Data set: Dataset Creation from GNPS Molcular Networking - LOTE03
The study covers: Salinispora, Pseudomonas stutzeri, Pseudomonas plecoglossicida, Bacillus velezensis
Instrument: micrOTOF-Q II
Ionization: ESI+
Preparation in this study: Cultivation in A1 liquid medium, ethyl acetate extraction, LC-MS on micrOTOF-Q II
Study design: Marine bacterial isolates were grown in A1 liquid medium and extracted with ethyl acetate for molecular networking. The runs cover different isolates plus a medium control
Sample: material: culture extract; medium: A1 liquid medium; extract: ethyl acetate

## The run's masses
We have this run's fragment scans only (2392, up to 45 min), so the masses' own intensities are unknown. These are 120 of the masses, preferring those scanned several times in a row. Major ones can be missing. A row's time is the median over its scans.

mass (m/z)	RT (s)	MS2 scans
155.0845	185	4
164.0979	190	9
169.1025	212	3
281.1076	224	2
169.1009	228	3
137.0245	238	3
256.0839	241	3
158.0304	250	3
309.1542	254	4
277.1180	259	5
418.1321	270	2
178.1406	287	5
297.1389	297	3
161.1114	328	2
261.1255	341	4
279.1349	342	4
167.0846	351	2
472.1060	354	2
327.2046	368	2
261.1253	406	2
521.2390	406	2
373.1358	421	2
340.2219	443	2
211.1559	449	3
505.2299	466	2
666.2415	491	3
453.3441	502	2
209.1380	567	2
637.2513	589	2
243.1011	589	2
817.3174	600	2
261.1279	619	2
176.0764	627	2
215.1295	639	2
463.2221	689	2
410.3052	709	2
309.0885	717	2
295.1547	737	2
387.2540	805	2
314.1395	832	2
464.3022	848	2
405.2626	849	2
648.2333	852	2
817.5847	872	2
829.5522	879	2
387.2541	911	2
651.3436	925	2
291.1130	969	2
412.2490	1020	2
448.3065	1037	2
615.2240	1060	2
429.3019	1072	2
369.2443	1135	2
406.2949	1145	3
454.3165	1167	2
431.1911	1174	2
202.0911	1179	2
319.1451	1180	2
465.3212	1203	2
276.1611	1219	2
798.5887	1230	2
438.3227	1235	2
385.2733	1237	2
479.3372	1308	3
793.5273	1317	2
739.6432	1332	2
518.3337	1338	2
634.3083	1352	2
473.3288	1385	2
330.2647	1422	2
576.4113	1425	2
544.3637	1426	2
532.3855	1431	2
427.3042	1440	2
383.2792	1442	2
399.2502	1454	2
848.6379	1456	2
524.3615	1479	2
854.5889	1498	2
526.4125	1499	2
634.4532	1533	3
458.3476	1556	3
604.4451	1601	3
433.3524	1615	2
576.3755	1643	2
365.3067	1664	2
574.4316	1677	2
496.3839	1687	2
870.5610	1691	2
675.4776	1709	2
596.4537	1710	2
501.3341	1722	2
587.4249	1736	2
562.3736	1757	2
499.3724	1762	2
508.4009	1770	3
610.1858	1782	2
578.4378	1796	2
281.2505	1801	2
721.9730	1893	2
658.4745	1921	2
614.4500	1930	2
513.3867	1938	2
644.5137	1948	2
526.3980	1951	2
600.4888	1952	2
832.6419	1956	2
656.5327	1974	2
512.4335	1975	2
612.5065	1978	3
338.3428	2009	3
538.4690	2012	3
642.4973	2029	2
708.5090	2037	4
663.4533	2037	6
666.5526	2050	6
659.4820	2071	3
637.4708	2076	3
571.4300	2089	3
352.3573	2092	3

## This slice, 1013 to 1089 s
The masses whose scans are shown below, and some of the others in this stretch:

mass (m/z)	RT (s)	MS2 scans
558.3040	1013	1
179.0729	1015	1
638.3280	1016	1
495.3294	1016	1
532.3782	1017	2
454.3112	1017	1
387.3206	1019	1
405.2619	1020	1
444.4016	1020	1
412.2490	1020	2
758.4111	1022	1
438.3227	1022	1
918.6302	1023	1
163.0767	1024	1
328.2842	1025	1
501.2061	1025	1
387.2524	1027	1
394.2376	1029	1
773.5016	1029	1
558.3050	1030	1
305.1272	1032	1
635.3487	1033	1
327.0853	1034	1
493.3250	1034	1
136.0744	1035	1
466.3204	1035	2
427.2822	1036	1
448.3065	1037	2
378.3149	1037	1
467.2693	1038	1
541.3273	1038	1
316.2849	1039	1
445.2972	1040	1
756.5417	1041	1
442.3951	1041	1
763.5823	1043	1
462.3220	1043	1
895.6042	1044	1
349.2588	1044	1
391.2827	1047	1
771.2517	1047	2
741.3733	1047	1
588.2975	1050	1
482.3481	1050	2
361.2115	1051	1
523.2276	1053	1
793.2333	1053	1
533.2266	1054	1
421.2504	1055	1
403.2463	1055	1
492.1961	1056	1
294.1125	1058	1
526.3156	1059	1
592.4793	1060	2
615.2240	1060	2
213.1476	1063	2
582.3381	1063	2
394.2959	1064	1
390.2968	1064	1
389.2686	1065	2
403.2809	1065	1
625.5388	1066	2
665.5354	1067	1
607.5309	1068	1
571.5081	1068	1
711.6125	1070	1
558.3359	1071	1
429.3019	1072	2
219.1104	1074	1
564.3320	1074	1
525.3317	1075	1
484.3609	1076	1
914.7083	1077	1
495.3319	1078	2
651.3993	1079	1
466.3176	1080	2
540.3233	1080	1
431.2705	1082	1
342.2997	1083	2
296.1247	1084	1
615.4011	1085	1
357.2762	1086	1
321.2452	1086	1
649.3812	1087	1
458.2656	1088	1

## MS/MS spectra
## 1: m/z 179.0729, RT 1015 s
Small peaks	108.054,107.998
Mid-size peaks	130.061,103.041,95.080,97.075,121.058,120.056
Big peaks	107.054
Ranked ion formulas (unconfirmed): C7H15O3S+ 0.09. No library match.

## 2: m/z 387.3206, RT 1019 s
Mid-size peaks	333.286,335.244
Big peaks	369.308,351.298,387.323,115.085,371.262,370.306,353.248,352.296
Losses from the precursor: H2O to 369.308, 2 H2O to 351.298. No formula scored well. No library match.

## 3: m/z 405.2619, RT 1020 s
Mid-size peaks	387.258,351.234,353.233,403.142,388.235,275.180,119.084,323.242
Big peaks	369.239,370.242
Best ion formula, uncertain: C22H38NaO5+. The call may need more than this one scan.

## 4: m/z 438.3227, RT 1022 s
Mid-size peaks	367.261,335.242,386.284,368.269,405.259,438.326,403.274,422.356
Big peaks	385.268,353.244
C25H44NO5+; most likely C25H40O5 as [M+NH4]+. No structure assigned. Some main peaks are unassigned, so the spectrum may be mixed.

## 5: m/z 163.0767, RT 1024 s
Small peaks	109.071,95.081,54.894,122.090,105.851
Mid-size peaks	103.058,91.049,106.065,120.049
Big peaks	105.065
No formula scored well. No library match.

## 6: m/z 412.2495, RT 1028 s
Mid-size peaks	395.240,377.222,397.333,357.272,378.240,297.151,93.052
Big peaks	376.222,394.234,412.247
Best ion formula, uncertain: C25H34NO4+.

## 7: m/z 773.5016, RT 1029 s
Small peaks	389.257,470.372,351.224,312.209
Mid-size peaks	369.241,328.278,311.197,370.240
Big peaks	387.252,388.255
Ion formula C48H69O8+; adduct and structure open. Likely class: Steroids and steroid derivatives.
Peak assignments:
- 328.278 = C23H36O+•
- 369.241 = C24H33O3+
- 387.252 = C24H35O4+

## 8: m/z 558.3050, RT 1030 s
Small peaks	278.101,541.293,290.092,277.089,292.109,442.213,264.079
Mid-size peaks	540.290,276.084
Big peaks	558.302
Ranked ion formulas (unconfirmed): C29H45NNaO8+ 0.15. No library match.

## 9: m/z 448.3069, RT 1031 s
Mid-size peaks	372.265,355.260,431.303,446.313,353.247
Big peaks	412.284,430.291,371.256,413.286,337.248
Losses from the precursor: 2 H2O to 412.284. No formula scored well. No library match.

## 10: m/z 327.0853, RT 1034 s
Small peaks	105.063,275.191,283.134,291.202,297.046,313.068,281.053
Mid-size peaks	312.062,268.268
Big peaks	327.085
No formula scored well. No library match.

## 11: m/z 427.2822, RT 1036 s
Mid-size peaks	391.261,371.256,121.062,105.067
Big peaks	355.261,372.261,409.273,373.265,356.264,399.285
Losses from the precursor: H2O to 409.273, CO to 399.285, 2 H2O to 391.261. Ranked ion formulas (unconfirmed): C22H39N2O6+ 0.65. If right, neutral C22H38N2O6, [M+H]+. If C22H39N2O6+: assigned product ions: 409.273 C22H37N2O5+, 399.285 C21H39N2O5+, 391.261 C22H35N2O4+, 371.256 C19H35N2O5+, 355.261 C19H35N2O4+, 121.062 C3H9N2O3+, 105.067 C3H9N2O2+. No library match.

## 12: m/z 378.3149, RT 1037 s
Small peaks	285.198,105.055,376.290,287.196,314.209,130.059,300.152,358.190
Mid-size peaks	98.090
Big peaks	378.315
Fragments with one fitting formula: 105.055 C4H9O3+. No formula scored well. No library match.

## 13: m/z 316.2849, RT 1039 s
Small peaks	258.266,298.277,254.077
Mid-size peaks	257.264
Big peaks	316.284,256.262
C18H38NO3+; most likely C18H37NO3 as [M+H]+. No structure assigned.
Peak assignments:
- 256.262 = C16H34NO+
- 316.284 = precursor

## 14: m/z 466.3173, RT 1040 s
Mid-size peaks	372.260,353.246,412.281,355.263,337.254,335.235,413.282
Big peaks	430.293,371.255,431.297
Best ion formula, uncertain: C26H44NO6+. Another ion of the same compound would help confirm this.

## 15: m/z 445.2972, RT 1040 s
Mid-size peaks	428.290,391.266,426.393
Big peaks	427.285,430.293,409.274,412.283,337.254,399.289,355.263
C27H41O5+; most likely C27H40O5 as [M+H]+. No structure assigned.
Peak assignments:
- 337.254 = C24H33O+
- 355.263 = C24H35O2+
- 391.266 = C27H35O2+
- 399.289 = C26H39O3+
- 409.274 = C27H37O3+
- 427.285 = C27H39O4+

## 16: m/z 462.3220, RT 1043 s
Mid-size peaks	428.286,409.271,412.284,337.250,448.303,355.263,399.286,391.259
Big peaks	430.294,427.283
Appears at about the same time as scan 15, and together they fit one molecule, C27H40O5, as [M+H]+ there and [M+NH4]+ here. The ion is then C27H44NO5+.
Peak assignments:
- 355.263 = C24H35O2+
- 412.284 = C26H38NO3+
- 427.283 = C27H39O4+
- 430.294 = C26H40NO4+
- 448.303 = C26H42NO5+

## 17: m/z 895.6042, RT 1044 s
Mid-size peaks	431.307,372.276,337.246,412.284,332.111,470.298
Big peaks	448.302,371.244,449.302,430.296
Best ion formula, uncertain: C52H83N2O10+.
Peak assignments:
- 371.244 = C20H35O6+
- 372.276 = C20H38NO5+
- 412.284 = C26H38NO3+
- 430.296 = C26H40NO4+
- 431.307 = C29H39N2O+
- 448.302 = C33H38N+
- 449.302 = C25H41N2O5+
- 470.298 = C21H44NO10+

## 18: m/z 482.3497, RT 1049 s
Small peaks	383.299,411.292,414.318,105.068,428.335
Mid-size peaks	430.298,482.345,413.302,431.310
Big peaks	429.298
Ranked ion formulas (unconfirmed): C27H48NO6+ 0.44. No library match.

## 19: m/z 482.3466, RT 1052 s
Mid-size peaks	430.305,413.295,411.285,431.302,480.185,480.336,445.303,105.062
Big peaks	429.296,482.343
Best ion formula, uncertain: C27H48NO6+. The call may need more than this one scan.

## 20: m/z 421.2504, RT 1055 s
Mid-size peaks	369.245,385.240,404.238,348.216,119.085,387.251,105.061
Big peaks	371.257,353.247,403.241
Losses from the precursor: H2O to 403.241. Ranked ion formulas (unconfirmed): C24H38O4P+ 0.36. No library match.

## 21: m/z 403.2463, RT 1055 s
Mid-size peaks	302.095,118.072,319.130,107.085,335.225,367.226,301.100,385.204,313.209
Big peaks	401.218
Losses from the precursor: 2 H2O to 367.226. Fragments with one fitting formula: 107.085 C8H11+. No formula scored well. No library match.

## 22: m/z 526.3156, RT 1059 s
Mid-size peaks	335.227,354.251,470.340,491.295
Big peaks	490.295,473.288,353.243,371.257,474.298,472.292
Losses from the precursor: 2 H2O to 490.295. No formula scored well. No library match.

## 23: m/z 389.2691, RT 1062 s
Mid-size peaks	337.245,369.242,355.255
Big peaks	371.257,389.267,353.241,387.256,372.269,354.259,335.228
Ion formula C24H37O4+; adduct and structure open.

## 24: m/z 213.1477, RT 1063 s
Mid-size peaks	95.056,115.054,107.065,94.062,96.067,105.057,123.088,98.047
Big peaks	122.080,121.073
No formula scored well. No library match.

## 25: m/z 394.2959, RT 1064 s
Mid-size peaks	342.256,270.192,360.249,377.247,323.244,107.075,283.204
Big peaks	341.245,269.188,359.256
Best ion formula, uncertain: C23H40NO4+.

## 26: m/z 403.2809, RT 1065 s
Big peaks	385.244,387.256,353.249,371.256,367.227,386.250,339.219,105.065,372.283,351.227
Losses from the precursor: CH4O to 371.256. Fragments with one fitting formula: 105.065 C3H9N2O2+. No formula scored well. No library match.

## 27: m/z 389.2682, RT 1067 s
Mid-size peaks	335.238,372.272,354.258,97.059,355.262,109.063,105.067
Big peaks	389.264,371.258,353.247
Losses from the precursor: H2O to 371.258, 2 H2O to 353.247, 3 H2O to 335.238. No formula scored well. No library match.

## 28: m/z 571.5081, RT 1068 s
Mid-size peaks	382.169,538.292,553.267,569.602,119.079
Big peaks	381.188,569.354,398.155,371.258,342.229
No formula scored well. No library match.

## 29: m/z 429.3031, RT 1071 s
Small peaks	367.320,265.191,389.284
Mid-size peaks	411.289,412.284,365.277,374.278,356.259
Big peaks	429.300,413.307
Best ion formula, uncertain: C27H41O4+. The call may need more than this one scan.

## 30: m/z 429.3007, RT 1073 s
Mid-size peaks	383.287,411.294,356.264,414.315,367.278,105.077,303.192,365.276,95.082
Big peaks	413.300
Best ion formula, uncertain: C27H41O4+. The call may need more than this one scan.

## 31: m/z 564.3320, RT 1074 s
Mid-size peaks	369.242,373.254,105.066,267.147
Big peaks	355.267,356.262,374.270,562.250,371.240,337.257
No formula scored well. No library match.

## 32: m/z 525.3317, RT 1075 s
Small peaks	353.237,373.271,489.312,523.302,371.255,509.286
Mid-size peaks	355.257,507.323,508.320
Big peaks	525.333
Losses from the precursor: H2O to 507.323, 2 H2O to 489.312. No formula scored well. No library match.

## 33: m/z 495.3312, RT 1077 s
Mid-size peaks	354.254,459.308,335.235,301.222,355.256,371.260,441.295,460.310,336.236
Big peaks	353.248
Ion formula C28H47O7+; adduct and structure open. Some main peaks are unassigned, so the spectrum may be mixed.

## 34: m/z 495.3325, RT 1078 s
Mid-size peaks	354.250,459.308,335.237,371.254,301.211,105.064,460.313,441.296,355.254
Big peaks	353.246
Ion formula C28H47O7+; adduct and structure open. Some main peaks are unassigned, so the spectrum may be mixed.

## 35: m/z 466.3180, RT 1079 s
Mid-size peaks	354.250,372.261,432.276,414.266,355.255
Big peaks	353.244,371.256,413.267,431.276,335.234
Best ion formula, uncertain: C26H44NO6+. The call may need more than this one scan.

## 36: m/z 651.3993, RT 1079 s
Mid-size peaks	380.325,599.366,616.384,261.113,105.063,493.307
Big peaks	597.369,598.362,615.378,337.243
Losses from the precursor: 2 H2O to 615.378, 3 H2O to 597.369. No formula scored well. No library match.

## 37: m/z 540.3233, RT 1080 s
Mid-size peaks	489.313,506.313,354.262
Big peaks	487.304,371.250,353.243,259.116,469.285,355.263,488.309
No formula scored well. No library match.

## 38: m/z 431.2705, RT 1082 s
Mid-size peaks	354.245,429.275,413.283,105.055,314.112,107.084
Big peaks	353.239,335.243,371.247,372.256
Losses from the precursor: C2H4O2 to 371.247. Fragments with one fitting formula: 105.055 C4H9O3+. No formula scored well. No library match.

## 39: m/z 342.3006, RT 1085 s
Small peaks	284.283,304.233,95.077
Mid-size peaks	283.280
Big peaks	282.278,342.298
C20H40NO3+; most likely C20H39NO3 as [M+H]+. No structure assigned.
Peak assignments:
- 282.278 = C18H36NO+
- 342.298 = precursor

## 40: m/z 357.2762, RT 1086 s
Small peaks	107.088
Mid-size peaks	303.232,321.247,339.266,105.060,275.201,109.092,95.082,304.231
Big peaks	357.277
Losses from the precursor: H2O to 339.266. No formula scored well. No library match.

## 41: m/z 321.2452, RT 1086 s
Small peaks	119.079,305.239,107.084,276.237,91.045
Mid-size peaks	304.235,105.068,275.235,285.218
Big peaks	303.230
Ranked ion formulas (unconfirmed): C20H33O3+ 0.09. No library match.

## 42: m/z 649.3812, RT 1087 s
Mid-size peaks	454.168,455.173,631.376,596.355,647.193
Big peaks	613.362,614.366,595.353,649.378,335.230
Best ion formula, uncertain: C32H57O13+.
Peak assignments:
- 454.168 = C18H30O13+•
- 595.353 = C32H51O10+
- 613.362 = C32H53O11+
- 649.378 = precursor

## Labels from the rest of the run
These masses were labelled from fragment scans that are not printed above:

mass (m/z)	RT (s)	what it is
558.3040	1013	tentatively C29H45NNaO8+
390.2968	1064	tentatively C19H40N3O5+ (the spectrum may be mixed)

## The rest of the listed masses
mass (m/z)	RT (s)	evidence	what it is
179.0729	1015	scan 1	not assigned
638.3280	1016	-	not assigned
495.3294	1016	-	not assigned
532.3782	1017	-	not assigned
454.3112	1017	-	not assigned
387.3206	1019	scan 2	not assigned
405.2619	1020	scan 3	tentatively C22H38NaO5+
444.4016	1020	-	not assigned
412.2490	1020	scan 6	tentatively C25H34NO4+
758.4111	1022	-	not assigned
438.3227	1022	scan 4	probably C25H40O5 [M+NH4]+ (the spectrum may be mixed)
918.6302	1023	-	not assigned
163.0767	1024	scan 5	not assigned
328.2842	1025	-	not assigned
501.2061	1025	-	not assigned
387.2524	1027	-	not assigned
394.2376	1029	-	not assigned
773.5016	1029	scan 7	C48H69O8+
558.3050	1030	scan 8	not assigned
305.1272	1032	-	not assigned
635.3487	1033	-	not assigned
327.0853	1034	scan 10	not assigned
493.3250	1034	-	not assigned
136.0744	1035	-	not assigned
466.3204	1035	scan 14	tentatively C26H44NO6+
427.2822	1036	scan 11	not assigned
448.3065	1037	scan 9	not assigned
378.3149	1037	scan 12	not assigned
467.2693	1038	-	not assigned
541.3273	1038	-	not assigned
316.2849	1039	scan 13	probably C18H37NO3 [M+H]+
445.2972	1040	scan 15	probably C27H40O5 [M+H]+
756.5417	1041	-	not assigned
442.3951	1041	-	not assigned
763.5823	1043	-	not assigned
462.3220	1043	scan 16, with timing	probably [M+NH4]+ of the molecule that gives 445.2972 (C27H40O5)
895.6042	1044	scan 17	tentatively C52H83N2O10+
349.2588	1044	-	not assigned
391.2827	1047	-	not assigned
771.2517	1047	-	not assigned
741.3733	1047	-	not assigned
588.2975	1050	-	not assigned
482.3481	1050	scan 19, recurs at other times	tentatively C27H48NO6+ (perhaps background, or a peak's tail)
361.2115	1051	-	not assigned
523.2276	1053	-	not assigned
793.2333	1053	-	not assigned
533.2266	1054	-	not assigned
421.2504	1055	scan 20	not assigned
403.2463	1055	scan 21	not assigned
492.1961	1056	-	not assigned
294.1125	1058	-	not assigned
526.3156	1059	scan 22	not assigned
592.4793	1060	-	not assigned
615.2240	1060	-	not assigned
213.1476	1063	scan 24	not assigned
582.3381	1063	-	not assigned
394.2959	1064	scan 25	tentatively C23H40NO4+
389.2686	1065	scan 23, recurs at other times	probably C24H37O4+ (perhaps background, or a peak's tail)
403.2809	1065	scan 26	not assigned
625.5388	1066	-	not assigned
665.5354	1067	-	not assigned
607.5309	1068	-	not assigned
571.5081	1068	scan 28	not assigned
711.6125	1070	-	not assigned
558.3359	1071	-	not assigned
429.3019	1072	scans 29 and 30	tentatively C27H41O4+
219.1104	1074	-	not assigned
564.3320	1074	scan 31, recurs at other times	not assigned (perhaps background, or a peak's tail)
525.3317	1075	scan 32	not assigned
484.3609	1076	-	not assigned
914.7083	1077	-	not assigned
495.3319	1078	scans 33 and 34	probably C28H47O7+ (the spectrum may be mixed)
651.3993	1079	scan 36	not assigned
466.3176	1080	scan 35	tentatively C26H44NO6+
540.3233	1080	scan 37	not assigned
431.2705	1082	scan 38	not assigned
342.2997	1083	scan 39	probably C20H39NO3 [M+H]+
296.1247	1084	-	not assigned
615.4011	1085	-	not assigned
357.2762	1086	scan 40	not assigned
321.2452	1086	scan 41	not assigned
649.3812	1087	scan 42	tentatively C32H57O13+
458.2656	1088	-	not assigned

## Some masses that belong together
- At 1040 s, 2 masses probably come from one molecule, C27H40O5: 445.2972 [M+H]+ and 462.3220 [M+NH4]+.